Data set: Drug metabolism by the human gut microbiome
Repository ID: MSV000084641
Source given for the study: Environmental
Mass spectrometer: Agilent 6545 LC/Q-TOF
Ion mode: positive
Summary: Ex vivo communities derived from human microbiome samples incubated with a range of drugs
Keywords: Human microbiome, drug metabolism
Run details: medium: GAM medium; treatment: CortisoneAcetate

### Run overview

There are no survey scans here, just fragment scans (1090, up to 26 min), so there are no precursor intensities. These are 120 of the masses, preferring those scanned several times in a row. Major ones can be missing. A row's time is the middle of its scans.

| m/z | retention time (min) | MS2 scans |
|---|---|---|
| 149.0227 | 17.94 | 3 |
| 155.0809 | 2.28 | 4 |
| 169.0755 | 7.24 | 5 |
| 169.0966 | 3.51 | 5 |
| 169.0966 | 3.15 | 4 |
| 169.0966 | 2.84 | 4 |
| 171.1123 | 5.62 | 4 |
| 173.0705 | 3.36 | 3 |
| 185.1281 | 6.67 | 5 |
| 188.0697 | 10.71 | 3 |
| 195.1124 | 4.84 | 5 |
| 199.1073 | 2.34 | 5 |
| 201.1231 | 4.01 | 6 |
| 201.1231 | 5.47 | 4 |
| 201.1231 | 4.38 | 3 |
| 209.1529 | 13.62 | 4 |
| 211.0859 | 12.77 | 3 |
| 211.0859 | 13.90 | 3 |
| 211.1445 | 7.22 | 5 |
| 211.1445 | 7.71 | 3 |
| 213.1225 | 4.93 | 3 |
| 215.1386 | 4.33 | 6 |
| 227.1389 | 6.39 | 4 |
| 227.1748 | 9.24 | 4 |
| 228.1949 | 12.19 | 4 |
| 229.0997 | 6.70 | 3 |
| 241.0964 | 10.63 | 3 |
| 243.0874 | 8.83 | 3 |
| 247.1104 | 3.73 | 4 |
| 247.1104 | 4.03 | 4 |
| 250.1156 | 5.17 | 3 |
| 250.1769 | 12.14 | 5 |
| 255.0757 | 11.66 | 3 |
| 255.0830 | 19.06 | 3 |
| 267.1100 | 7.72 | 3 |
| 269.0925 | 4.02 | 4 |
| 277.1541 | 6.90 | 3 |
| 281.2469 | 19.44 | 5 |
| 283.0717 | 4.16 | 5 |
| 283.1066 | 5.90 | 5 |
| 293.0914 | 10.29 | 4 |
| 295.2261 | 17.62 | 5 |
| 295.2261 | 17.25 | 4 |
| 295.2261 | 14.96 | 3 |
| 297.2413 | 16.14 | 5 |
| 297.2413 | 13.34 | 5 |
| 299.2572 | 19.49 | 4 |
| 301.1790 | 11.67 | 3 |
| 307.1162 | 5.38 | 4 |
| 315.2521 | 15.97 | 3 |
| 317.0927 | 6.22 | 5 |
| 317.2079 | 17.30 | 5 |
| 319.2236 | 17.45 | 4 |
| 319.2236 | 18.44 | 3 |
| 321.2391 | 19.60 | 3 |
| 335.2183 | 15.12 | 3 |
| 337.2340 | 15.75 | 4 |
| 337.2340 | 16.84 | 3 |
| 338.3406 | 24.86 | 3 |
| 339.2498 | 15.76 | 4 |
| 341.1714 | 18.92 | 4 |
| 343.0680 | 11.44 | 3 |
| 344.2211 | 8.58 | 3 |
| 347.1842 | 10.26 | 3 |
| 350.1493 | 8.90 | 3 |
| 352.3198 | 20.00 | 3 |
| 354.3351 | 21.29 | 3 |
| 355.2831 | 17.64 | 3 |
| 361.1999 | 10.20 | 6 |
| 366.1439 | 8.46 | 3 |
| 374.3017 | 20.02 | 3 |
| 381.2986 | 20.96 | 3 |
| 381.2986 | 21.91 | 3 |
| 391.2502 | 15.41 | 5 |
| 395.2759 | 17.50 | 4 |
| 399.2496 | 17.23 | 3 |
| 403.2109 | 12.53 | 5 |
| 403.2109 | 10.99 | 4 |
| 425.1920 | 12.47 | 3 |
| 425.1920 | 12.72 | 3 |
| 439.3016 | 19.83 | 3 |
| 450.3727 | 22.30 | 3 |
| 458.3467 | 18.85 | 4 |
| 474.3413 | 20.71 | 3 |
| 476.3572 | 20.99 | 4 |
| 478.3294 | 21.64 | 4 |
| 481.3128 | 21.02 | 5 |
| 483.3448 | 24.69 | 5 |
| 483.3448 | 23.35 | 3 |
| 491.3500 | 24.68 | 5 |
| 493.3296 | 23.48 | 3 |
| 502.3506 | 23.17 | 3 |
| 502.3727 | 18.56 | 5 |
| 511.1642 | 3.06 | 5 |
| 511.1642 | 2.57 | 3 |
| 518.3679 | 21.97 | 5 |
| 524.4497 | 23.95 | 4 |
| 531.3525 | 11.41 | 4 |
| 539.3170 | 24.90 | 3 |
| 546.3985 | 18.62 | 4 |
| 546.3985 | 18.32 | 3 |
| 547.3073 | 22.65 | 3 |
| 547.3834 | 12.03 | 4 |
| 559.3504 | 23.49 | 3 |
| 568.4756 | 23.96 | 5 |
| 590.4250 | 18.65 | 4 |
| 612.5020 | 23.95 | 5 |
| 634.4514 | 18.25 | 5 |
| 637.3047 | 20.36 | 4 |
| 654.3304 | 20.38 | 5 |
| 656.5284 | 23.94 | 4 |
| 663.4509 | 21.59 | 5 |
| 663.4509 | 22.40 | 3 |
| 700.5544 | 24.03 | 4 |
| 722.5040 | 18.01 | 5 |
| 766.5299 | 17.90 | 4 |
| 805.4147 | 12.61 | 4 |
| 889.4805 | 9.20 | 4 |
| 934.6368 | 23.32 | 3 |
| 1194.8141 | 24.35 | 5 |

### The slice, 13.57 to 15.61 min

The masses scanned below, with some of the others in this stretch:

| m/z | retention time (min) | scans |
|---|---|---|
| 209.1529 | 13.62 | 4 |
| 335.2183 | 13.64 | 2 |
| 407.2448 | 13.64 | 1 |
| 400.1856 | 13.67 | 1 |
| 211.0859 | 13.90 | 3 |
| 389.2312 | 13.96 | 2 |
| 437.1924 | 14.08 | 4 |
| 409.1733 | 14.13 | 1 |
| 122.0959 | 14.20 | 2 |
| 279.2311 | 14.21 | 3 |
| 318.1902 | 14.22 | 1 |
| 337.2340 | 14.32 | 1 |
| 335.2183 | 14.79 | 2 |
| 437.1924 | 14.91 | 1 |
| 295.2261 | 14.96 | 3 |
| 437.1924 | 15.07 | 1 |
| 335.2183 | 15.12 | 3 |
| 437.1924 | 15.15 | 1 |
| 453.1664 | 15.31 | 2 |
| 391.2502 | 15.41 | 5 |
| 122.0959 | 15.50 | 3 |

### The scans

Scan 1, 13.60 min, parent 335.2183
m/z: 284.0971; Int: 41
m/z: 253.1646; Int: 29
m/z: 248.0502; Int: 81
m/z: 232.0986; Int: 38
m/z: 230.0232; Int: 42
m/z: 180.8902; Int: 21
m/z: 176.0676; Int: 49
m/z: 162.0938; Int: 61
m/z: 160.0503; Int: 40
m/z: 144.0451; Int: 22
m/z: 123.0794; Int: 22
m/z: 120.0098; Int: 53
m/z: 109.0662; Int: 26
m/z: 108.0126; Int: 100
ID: Ion formula probably C18H32NaO4+. The call may need more than this one scan. Much of the strong signal is not assigned to this ion.

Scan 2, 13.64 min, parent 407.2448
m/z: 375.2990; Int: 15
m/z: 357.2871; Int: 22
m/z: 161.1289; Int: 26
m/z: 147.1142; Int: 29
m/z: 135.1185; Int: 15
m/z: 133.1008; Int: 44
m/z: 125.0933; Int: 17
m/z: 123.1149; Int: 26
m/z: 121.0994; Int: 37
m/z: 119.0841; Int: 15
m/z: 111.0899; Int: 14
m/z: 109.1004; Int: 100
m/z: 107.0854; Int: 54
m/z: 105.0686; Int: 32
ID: Small ions: 133.1008 C10H13+, 109.1004 C8H13+, 107.0854 C8H11+.

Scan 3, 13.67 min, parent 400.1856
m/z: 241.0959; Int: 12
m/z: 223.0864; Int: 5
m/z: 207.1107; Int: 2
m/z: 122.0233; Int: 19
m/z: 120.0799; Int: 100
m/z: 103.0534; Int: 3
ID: Tentative formulas, best first: C21H26N3O5+, score 0.63. Top candidate: [M+H]+ of C21H25N3O5. If C21H26N3O5+: fragments: 241.0959 C14H13N2O2+, 223.0864 C14H11N2O+, 122.0233 C6H4NO2+, 120.0799 C8H10N+.

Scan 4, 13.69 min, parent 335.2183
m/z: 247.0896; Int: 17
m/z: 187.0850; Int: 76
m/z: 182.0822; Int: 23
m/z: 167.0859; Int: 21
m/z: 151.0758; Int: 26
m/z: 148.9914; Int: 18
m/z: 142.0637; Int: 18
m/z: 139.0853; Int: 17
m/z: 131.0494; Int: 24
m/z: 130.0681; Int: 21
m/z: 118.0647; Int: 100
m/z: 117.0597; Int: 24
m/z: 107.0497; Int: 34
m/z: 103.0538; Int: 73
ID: Small ions: 118.0647 C8H8N+, 107.0497 C7H7O+, 103.0538 C8H7+.

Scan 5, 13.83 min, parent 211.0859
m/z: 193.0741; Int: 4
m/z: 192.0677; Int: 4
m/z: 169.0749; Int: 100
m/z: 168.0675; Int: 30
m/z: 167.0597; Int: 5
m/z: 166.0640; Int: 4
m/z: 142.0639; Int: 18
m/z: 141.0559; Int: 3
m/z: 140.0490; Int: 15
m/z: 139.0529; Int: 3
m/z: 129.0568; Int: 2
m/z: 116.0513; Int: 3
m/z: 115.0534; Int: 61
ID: [M+H]+ of C13H10N2O; a weak lead is 1-acetyl beta carboline, CC(=O)c1nccc2c1[nH]c1ccccc12 or something close to it. A better scan would help confirm this. Confidence 0.53.
Candidates for C13H10N2O [M+H]+, with the chance of each:
  1-acetyl beta carboline, CC(=O)c1nccc2c1[nH]c1ccccc12 (0.43)
  1-(1H-perimidin-2-yl)ethanone, CC(=O)C1=Nc2cccc3cccc(c23)N1 (0.05)
  1-(9H-pyrido[3,4-b]indol-4-yl)ethanone, CC(=O)c1cncc2[nH]c3ccccc3c12 (0.03)
  not listed (0.49)
Fragment ions:
  m/z 193.0741 C13H9N2+ (loss of H2O)
  m/z 169.0749 C11H9N2+ (loss of C2H2O)
  m/z 168.0675 C11H8N2+•
  m/z 167.0597 C11H7N2+ (loss of C2H4O)
  m/z 142.0639 C10H8N+ (loss of C3H3NO)
  m/z 140.0490 C10H6N+ (loss of C3H5NO)
  m/z 115.0534 C9H7+ (loss of C4H4N2O)

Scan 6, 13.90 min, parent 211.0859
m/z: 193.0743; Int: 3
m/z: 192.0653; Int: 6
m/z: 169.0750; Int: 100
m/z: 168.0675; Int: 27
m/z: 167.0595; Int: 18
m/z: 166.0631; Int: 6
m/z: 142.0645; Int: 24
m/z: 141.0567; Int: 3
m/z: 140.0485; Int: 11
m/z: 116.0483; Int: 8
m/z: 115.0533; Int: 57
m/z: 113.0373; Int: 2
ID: [M+H]+ of C13H10N2O; a weak lead is 1-acetyl beta carboline, CC(=O)c1nccc2c1[nH]c1ccccc12 or something close to it. Confidence 0.57.
Candidates for C13H10N2O [M+H]+, with the chance of each:
  1-acetyl beta carboline, CC(=O)c1nccc2c1[nH]c1ccccc12 (0.23)
  1-(1H-perimidin-2-yl)ethanone, CC(=O)C1=Nc2cccc3cccc(c23)N1 (0.06)
  1-(9H-pyrido[3,4-b]indol-4-yl)ethanone, CC(=O)c1cncc2[nH]c3ccccc3c12 (0.03)
  not listed (0.68)
Fragment ions:
  m/z 169.0750 C11H9N2+ (loss of C2H2O)
  m/z 168.0675 C11H8N2+•
  m/z 167.0595 C11H7N2+ (loss of C2H4O)
  m/z 166.0631 C12H8N+ (loss of CH3NO)
  m/z 142.0645 C10H8N+ (loss of C3H3NO)
  m/z 140.0485 C10H6N+ (loss of C3H5NO)
  m/z 116.0483 C8H6N+ (loss of C5H5NO)
  m/z 115.0533 C9H7+ (loss of C4H4N2O)

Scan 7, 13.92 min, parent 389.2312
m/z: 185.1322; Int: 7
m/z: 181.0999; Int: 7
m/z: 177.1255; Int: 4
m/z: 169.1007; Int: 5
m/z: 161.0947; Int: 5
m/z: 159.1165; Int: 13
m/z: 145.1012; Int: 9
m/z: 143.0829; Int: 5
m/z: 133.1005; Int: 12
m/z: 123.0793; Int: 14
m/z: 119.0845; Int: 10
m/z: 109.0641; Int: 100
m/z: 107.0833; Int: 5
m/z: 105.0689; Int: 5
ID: Likely formula C23H32O5 ([M+H]+, ion C23H33O5+). Confidence 0.98.
Candidates for C23H32O5 [M+H]+, with the chance of each:
  CC(=O)OCC(=O)C1(O)CCC2C3CCC4=CC(=O)CCC4(C)C3CCC21C (0.07)
  CC12CCC(=O)C=C1CCC1C2CCC2(C)C1CCC21OCOC12COCO2 (0.07)
  Cortexolone 17-acetate, CC(=O)OC1(C(=O)CO)CCC2C3CCC4=CC(=O)CCC4(C)C3CCC21C (0.03)
  not listed (0.83)
Fragment ions:
  m/z 185.1322 C14H17+
  m/z 181.0999 C14H13+
  m/z 177.1255 C12H17O+
  m/z 169.1007 C13H13+
  m/z 161.0947 C11H13O+
  m/z 159.1165 C12H15+
  m/z 145.1012 C11H13+
  m/z 133.1005 C10H13+
  m/z 123.0793 C8H11O+
  m/z 119.0845 C9H11+
  m/z 109.0641 C7H9O+
  m/z 105.0689 C8H9+

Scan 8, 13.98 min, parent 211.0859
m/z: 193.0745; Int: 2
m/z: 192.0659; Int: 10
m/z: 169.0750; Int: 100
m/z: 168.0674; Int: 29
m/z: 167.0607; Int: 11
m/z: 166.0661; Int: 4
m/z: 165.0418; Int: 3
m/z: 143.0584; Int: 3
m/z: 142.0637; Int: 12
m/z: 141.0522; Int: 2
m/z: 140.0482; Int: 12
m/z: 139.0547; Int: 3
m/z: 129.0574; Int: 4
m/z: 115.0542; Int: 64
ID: [M+H]+ of C13H10N2O; a weak lead is 1-acetyl beta carboline, CC(=O)c1nccc2c1[nH]c1ccccc12 or something close to it. Confidence 0.57.
Candidates for C13H10N2O [M+H]+, with the chance of each:
  1-acetyl beta carboline, CC(=O)c1nccc2c1[nH]c1ccccc12 (0.23)
  1-(1H-perimidin-2-yl)ethanone, CC(=O)C1=Nc2cccc3cccc(c23)N1 (0.06)
  1-(9H-pyrido[3,4-b]indol-4-yl)ethanone, CC(=O)c1cncc2[nH]c3ccccc3c12 (0.03)
  not listed (0.68)
Fragment ions:
  m/z 169.0750 C11H9N2+ (loss of C2H2O)
  m/z 168.0674 C11H8N2+•
  m/z 167.0607 C11H7N2+ (loss of C2H4O)
  m/z 142.0637 C10H8N+ (loss of C3H3NO)
  m/z 140.0482 C10H6N+ (loss of C3H5NO)
  m/z 115.0542 C9H7+ (loss of C4H4N2O)

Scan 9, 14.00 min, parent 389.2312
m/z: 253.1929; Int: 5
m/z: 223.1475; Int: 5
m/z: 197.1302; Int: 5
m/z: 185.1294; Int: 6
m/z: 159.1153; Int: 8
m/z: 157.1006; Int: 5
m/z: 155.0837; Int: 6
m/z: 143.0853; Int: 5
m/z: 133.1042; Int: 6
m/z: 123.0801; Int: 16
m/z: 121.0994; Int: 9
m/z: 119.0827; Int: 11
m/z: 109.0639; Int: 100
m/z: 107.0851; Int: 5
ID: Likely formula C23H32O5 ([M+H]+, ion C23H33O5+). Confidence 0.92.
Candidates for C23H32O5 [M+H]+, with the chance of each:
  CC(=O)OCC(=O)C1(O)CCC2C3CCC4=CC(=O)CCC4(C)C3CCC21C (0.08)
  CC12CCC(=O)C=C1CCC1C2CCC2(C)C1CCC21OCOC12COCO2 (0.04)
  Cortexolone 17-acetate, CC(=O)OC1(C(=O)CO)CCC2C3CCC4=CC(=O)CCC4(C)C3CCC21C (0.04)
  not listed (0.84)
Fragment ions:
  m/z 253.1929 C19H25+
  m/z 223.1475 C17H19+
  m/z 197.1302 C15H17+
  m/z 159.1153 C12H15+
  m/z 157.1006 C12H13+
  m/z 155.0837 C12H11+
  m/z 143.0853 C11H11+
  m/z 123.0801 C8H11O+
  m/z 121.0994 C9H13+
  m/z 109.0639 C7H9O+
  m/z 107.0851 C8H11+

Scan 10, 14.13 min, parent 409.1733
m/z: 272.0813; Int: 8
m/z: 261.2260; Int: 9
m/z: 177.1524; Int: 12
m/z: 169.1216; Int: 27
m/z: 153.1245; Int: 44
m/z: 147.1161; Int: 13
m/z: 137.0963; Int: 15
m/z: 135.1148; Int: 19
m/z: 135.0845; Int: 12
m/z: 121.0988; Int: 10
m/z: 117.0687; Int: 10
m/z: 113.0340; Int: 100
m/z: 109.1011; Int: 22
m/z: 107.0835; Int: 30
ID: Small ions: 147.1161 C11H15+, 137.0963 C9H13O+, 117.0687 C9H9+, 109.1011 C8H13+.

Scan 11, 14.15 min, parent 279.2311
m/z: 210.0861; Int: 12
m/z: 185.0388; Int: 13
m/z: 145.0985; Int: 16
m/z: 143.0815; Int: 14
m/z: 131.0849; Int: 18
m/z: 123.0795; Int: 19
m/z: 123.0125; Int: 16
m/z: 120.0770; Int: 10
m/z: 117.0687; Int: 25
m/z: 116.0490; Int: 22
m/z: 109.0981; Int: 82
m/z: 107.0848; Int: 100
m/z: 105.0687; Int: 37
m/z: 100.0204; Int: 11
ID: Likely formula C18H30O2 ([M+H]+, ion C18H31O2+). Much of the strong signal is not assigned to this ion.

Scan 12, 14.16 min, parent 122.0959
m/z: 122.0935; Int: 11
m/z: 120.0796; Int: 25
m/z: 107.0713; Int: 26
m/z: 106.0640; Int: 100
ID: [M+H]+ of C8H11N; a weak lead is N,N-Dimethylaniline, CN(C)c1ccccc1 or something close to it. Confidence 0.59.
Candidates for C8H11N [M+H]+, with the chance of each:
  N,N-Dimethylaniline, CN(C)c1ccccc1 (0.34)
  2,4,6-Trimethylpyridine, Cc1cc(C)nc(C)c1 (0.05)
  not listed (0.61)
Fragment ions:
  m/z 107.0713 C7H9N+•
  m/z 106.0640 C7H8N+ (loss of CH4)

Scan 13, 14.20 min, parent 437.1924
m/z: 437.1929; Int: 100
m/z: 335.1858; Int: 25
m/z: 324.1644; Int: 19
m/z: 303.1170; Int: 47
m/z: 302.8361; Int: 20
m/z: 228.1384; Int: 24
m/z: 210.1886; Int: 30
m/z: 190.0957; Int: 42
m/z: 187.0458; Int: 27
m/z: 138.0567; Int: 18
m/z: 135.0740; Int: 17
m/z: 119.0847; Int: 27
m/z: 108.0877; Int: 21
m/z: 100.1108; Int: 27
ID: Small ions: 119.0847 C9H11+, 100.1108 C6H14N+.

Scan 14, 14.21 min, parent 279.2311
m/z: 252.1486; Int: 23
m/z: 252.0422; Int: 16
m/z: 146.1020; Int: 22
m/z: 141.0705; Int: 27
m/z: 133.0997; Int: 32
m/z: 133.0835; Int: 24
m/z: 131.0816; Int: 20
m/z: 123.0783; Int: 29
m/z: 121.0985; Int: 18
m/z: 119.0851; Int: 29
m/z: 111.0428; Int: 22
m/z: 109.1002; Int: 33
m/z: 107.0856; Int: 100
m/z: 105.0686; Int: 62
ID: Ion formula C18H31O2+; adduct and structure open. Confidence 0.98.
Fragment ions:
  m/z 133.0997 C10H13+
  m/z 119.0851 C9H11+
  m/z 111.0428 C6H7O2+
  m/z 109.1002 C8H13+
  m/z 107.0856 C8H11+
  m/z 105.0686 C8H9+

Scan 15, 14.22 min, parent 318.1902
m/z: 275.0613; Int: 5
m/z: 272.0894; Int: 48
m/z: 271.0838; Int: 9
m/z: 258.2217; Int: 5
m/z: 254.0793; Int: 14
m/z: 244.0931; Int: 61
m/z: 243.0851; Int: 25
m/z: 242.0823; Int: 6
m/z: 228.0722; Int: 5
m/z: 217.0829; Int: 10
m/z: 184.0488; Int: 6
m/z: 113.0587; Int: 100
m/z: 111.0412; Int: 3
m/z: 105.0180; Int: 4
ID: Likely formula C15H24O6 ([M+NH4]+, ion C15H28NO6+). Confidence 0.73.
Candidates for C15H24O6 [M+NH4]+, with the chance of each:
  2-[2-(2-prop-2-enoyloxypropoxy)propoxy]propyl prop-2-enoate, C=CC(=O)OCC(C)OCC(C)OCC(C)OC(=O)C=C (0.06)
  C=C(C)C(=O)OCCOCCCOCCOC(=O)C(=C)C (0.04)
  not listed (0.90)
Fragment ions:
  m/z 244.0931 C11H16O6+•
  m/z 113.0587 C6H9O2+

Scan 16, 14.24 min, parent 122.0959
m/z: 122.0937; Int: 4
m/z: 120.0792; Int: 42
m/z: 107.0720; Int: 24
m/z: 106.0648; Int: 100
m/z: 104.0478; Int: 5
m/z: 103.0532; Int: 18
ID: [M+H]+ of C8H11N; a weak lead is N,N-Dimethylaniline, CN(C)c1ccccc1 or something close to it. Confidence 0.57. Likely class: Pyridines and derivatives.
Candidates for C8H11N [M+H]+, with the chance of each:
  N,N-Dimethylaniline, CN(C)c1ccccc1 (0.33)
  2,4,6-Trimethylpyridine, Cc1cc(C)nc(C)c1 (0.05)
  not listed (0.62)
Fragment ions:
  m/z 107.0720 C7H9N+•
  m/z 106.0648 C7H8N+ (loss of CH4)

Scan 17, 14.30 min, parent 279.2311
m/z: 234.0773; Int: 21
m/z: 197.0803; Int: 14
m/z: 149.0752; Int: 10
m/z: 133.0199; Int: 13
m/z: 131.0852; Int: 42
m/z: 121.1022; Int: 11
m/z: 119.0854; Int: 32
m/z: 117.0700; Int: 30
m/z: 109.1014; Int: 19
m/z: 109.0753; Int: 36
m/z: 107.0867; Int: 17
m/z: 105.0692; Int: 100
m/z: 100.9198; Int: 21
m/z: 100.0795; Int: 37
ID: Likely formula C18H30O2 ([M+H]+, ion C18H31O2+). Confidence 0.79.
Fragment ions:
  m/z 131.0852 C10H11+
  m/z 119.0854 C9H11+
  m/z 117.0700 C9H9+
  m/z 109.1014 C8H13+
  m/z 105.0692 C8H9+

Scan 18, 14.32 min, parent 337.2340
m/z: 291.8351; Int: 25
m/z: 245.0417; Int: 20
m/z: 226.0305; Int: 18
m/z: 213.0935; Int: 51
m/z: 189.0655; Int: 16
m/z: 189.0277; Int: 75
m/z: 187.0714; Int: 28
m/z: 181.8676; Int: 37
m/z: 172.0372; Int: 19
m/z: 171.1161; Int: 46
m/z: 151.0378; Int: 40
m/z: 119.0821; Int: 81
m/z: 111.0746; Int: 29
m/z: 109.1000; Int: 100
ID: Small ions: 109.1000 C8H13+.

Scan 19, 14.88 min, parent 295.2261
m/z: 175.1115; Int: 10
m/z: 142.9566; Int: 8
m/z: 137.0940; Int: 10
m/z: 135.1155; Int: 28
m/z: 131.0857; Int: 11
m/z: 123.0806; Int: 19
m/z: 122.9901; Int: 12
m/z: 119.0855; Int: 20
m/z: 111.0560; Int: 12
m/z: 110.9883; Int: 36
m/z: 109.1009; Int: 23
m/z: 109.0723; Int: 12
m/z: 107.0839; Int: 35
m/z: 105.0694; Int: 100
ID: Ion formula C18H31O3+; adduct and structure open. Confidence 0.97.
Fragment ions:
  m/z 135.1155 C10H15+
  m/z 131.0857 C10H11+
  m/z 123.0806 C8H11O+
  m/z 119.0855 C9H11+
  m/z 109.1009 C8H13+
  m/z 107.0839 C8H11+
  m/z 105.0694 C8H9+

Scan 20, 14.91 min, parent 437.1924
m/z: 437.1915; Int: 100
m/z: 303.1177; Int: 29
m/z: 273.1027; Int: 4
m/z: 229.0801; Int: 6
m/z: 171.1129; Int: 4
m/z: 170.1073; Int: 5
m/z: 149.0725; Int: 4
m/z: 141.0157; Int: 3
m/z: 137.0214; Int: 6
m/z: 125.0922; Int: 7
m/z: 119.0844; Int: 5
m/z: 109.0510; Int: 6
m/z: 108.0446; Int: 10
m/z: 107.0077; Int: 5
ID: Ion formula probably C24H30NaO6+. Confidence 0.63.
Candidates for C24H30O6 [M+Na]+, with the chance of each:
  Dimethyldibenzylidene sorbitol, Cc1ccc(C2OC3COC(c4ccc(C)c(C)c4)OC3C(C(O)CO)O2)cc1C (0.18)
  CCc1ccc(C2OC3COC(c4ccc(CC)cc4)OC3C(C(O)CO)O2)cc1 (0.09)
  not listed (0.73)
Fragment ions:
  m/z 437.1915 precursor
  m/z 303.1177 C15H20NaO5+
  m/z 170.1073 C13H14+•
  m/z 141.0157 C4H6NaO4+
  m/z 137.0214 C7H5O3+
  m/z 125.0922 C6H14NaO+
  m/z 119.0844 C9H11+

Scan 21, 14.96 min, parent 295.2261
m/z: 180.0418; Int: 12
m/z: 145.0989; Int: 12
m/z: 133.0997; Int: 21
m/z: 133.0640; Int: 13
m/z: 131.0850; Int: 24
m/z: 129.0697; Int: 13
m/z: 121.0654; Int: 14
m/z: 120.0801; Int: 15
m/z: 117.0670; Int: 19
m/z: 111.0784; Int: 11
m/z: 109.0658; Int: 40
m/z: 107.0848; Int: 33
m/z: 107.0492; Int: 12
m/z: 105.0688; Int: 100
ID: Small ions: 107.0848 C8H11+, 107.0492 C7H7O+, 105.0688 C8H9+.

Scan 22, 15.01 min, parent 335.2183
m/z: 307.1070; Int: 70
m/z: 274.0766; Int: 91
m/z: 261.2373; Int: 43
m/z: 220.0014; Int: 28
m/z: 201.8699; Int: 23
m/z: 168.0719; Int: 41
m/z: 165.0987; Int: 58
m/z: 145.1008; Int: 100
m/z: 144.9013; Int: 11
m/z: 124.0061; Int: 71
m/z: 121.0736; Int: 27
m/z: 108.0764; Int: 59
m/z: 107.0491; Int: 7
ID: Small ions: 107.0491 C7H7O+.

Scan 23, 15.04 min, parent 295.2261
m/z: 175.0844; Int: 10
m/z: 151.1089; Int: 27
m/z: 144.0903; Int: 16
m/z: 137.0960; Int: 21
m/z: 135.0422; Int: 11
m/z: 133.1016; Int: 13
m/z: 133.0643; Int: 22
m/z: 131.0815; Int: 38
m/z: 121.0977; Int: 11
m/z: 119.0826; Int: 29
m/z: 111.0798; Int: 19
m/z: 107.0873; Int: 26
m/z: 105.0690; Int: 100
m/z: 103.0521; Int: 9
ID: Ion formula C18H31O3+; adduct and structure open. A better scan would help confirm this. Confidence 0.93.
Fragment ions:
  m/z 137.0960 C9H13O+
  m/z 135.0422 C8H7O2+
  m/z 133.1016 C10H13+
  m/z 133.0643 C9H9O+
  m/z 111.0798 C7H11O+
  m/z 105.0690 C8H9+

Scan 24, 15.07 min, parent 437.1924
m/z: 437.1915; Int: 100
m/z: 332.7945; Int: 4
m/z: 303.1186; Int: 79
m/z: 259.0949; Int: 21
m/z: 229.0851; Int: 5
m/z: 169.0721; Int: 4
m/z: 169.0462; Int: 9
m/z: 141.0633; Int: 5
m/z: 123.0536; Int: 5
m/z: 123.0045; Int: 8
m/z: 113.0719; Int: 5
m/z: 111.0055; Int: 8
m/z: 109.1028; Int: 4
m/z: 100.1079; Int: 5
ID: Ion formula probably C24H30NaO6+. A better scan would help confirm this. Confidence 0.73.
Fragment ions:
  m/z 437.1915 precursor
  m/z 303.1186 C15H20NaO5+
  m/z 259.0949 C15H15O4+
  m/z 229.0851 C14H13O3+
  m/z 169.0462 C6H10NaO4+
  m/z 123.0045 C4H4NaO3+
  m/z 111.0055 C3H4NaO3+

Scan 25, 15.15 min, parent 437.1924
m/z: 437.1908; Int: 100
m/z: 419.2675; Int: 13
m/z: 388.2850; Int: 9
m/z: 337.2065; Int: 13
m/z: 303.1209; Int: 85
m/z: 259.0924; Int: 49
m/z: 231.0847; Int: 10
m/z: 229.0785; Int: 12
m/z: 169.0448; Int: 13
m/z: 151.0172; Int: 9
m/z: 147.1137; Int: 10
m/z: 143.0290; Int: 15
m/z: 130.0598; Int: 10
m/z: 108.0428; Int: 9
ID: No annotation.

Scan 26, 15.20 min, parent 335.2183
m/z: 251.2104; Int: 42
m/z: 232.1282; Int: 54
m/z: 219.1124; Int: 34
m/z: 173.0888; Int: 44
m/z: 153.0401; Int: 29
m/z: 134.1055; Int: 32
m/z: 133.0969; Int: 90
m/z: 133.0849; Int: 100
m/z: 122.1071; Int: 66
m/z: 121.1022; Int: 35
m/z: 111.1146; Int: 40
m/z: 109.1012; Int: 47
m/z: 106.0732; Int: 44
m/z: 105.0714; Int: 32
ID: Small ions: 109.1012 C8H13+.

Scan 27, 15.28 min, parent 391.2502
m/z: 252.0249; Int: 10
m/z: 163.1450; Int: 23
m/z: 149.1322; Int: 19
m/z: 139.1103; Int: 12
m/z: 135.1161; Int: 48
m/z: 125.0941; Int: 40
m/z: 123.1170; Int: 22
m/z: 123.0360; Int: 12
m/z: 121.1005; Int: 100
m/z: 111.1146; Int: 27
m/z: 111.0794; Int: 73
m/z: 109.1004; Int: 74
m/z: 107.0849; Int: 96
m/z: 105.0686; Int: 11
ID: Ion formula probably C20H39O5S+. Confidence 0.51.
Fragment ions:
  m/z 149.1322 C11H17+
  m/z 139.1103 C9H15O+
  m/z 135.1161 C10H15+
  m/z 123.1170 C9H15+
  m/z 121.1005 C9H13+
  m/z 111.0794 C7H11O+
  m/z 109.1004 C8H13+
  m/z 107.0849 C8H11+
  m/z 105.0686 C8H9+

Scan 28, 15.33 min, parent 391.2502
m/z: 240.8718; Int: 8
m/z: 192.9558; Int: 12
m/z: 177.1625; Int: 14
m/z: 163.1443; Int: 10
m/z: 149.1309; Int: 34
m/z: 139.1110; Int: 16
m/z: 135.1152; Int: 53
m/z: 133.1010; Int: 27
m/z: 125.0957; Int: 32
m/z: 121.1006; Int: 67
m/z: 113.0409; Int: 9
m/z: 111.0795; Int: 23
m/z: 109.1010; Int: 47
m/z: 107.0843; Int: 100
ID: Ion formula probably C20H39O5S+. Confidence 0.51.
Fragment ions:
  m/z 177.1625 C13H21+
  m/z 149.1309 C11H17+
  m/z 139.1110 C9H15O+
  m/z 135.1152 C10H15+
  m/z 133.1010 C10H13+
  m/z 125.0957 C8H13O+
  m/z 121.1006 C9H13+
  m/z 113.0409 C6H9S+
  m/z 111.0795 C7H11O+
  m/z 109.1010 C8H13+
  m/z 107.0843 C8H11+

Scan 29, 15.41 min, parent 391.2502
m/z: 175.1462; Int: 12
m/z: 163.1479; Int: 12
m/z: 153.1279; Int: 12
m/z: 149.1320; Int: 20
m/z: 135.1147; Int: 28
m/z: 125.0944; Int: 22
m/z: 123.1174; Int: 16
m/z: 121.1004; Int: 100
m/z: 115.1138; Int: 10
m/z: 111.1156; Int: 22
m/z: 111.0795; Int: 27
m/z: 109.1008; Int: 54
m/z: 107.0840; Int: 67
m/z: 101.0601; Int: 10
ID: Ion formula probably C20H39O5S+. Confidence 0.51.
Fragment ions:
  m/z 175.1462 C13H19+
  m/z 163.1479 C12H19+
  m/z 149.1320 C11H17+
  m/z 125.0944 C8H13O+
  m/z 121.1004 C9H13+
  m/z 111.1156 C8H15+
  m/z 111.0795 C7H11O+
  m/z 109.1008 C8H13+
  m/z 107.0840 C8H11+
  m/z 101.0601 C5H9O2+

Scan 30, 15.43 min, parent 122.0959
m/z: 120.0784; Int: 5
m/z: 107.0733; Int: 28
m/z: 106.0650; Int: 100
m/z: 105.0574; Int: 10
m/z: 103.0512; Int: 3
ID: Likely formula C8H11N ([M+H]+, ion C8H12N+). Confidence 0.96.
Candidates for C8H11N [M+H]+, with the chance of each:
  2,4,6-Trimethylpyridine, Cc1cc(C)nc(C)c1 (0.07)
  N,N-Dimethylaniline, CN(C)c1ccccc1 (0.06)
  not listed (0.87)
Fragment ions:
  m/z 107.0733 C7H9N+•
  m/z 106.0650 C7H8N+ (loss of CH4)

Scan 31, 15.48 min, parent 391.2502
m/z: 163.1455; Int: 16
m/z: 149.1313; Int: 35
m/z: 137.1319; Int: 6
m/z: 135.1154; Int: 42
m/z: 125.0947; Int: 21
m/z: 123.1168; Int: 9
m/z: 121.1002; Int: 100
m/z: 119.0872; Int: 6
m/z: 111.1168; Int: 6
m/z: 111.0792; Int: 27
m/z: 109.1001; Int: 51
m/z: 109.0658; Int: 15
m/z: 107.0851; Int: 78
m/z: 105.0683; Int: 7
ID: Ion formula probably C20H39O5S+. Confidence 0.51.
Fragment ions:
  m/z 149.1313 C11H17+
  m/z 137.1319 C10H17+
  m/z 135.1154 C10H15+
  m/z 125.0947 C8H13O+
  m/z 123.1168 C9H15+
  m/z 121.1002 C9H13+
  m/z 119.0872 C6H15S+
  m/z 111.1168 C8H15+
  m/z 111.0792 C7H11O+
  m/z 109.1001 C8H13+
  m/z 107.0851 C8H11+
  m/z 105.0683 C8H9+

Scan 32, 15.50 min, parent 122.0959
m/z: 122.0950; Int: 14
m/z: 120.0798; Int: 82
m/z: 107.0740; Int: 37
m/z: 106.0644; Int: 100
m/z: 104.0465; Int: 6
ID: [M+H]+ of C8H11N; a weak lead is N,N-Dimethylaniline, CN(C)c1ccccc1 or something close to it.

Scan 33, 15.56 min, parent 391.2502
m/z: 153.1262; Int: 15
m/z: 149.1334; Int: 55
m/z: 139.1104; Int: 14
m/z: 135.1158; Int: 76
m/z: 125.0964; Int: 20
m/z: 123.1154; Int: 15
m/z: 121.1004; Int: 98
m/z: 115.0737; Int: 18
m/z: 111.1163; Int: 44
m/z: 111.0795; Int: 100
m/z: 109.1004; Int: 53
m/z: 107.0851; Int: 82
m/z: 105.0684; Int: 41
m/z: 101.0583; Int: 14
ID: Ion formula probably C20H39O5S+. Confidence 0.51.
Fragment ions:
  m/z 153.1262 C10H17O+
  m/z 139.1104 C9H15O+
  m/z 135.1158 C10H15+
  m/z 125.0964 C8H13O+
  m/z 123.1154 C9H15+
  m/z 121.1004 C9H13+
  m/z 115.0737 C6H11O2+
  m/z 111.1163 C8H15+
  m/z 111.0795 C7H11O+
  m/z 109.1004 C8H13+
  m/z 107.0851 C8H11+
  m/z 105.0684 C8H9+
  m/z 101.0583 C5H9O2+

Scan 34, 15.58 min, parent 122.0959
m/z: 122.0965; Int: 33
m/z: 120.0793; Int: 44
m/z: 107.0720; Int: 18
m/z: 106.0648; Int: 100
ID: [M+H]+ of C8H11N; a weak lead is N,N-Dimethylaniline, CN(C)c1ccccc1 or something close to it. Confidence 0.58.
Candidates for C8H11N [M+H]+, with the chance of each:
  N,N-Dimethylaniline, CN(C)c1ccccc1 (0.29)
  2,4,6-Trimethylpyridine, Cc1cc(C)nc(C)c1 (0.05)
  not listed (0.66)
Fragment ions:
  m/z 122.0965 precursor
  m/z 107.0720 C7H9N+•
  m/z 106.0648 C7H8N+ (loss of CH4)

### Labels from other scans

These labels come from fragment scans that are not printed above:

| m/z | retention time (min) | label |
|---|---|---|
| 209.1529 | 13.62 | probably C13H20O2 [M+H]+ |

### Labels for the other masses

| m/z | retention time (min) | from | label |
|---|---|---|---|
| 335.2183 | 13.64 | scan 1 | tentatively C18H32NaO4+ (the spectrum may be mixed) |
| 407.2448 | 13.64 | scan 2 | unknown |
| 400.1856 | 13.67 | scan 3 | unknown |
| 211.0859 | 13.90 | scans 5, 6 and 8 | tentatively 1-acetyl beta carboline or an isomer, C13H10N2O [M+H]+ |
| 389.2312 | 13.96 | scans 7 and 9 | probably C23H32O5 [M+H]+ |
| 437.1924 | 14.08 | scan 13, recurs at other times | unknown (perhaps background, or a peak's tail) |
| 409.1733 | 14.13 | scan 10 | unknown |
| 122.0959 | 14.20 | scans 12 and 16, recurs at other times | tentatively N,N-Dimethylaniline or an isomer, C8H11N [M+H]+, usually a lab contaminant (perhaps background, or a peak's tail) |
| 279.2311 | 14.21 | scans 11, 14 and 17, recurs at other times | probably C18H30O2 [M+H]+ (the spectrum may be mixed) (perhaps background, or a peak's tail) |
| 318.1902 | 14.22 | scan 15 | probably C15H24O6 [M+NH4]+ |
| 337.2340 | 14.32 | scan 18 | unknown |
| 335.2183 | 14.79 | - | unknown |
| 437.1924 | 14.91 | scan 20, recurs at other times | tentatively C24H30NaO6+ (perhaps background, or a peak's tail) |
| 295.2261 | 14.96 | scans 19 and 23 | C18H31O3+ |
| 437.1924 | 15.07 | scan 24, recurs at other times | tentatively C24H30NaO6+ (perhaps background, or a peak's tail) |
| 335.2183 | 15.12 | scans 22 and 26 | unknown |
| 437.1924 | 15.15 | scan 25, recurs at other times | unknown (perhaps background, or a peak's tail) |
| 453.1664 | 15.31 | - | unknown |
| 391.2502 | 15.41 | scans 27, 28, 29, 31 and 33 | tentatively C20H39O5S+ |
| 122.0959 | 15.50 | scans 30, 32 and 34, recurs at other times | tentatively N,N-Dimethylaniline or an isomer, C8H11N [M+H]+, usually a lab contaminant (perhaps background, or a peak's tail) |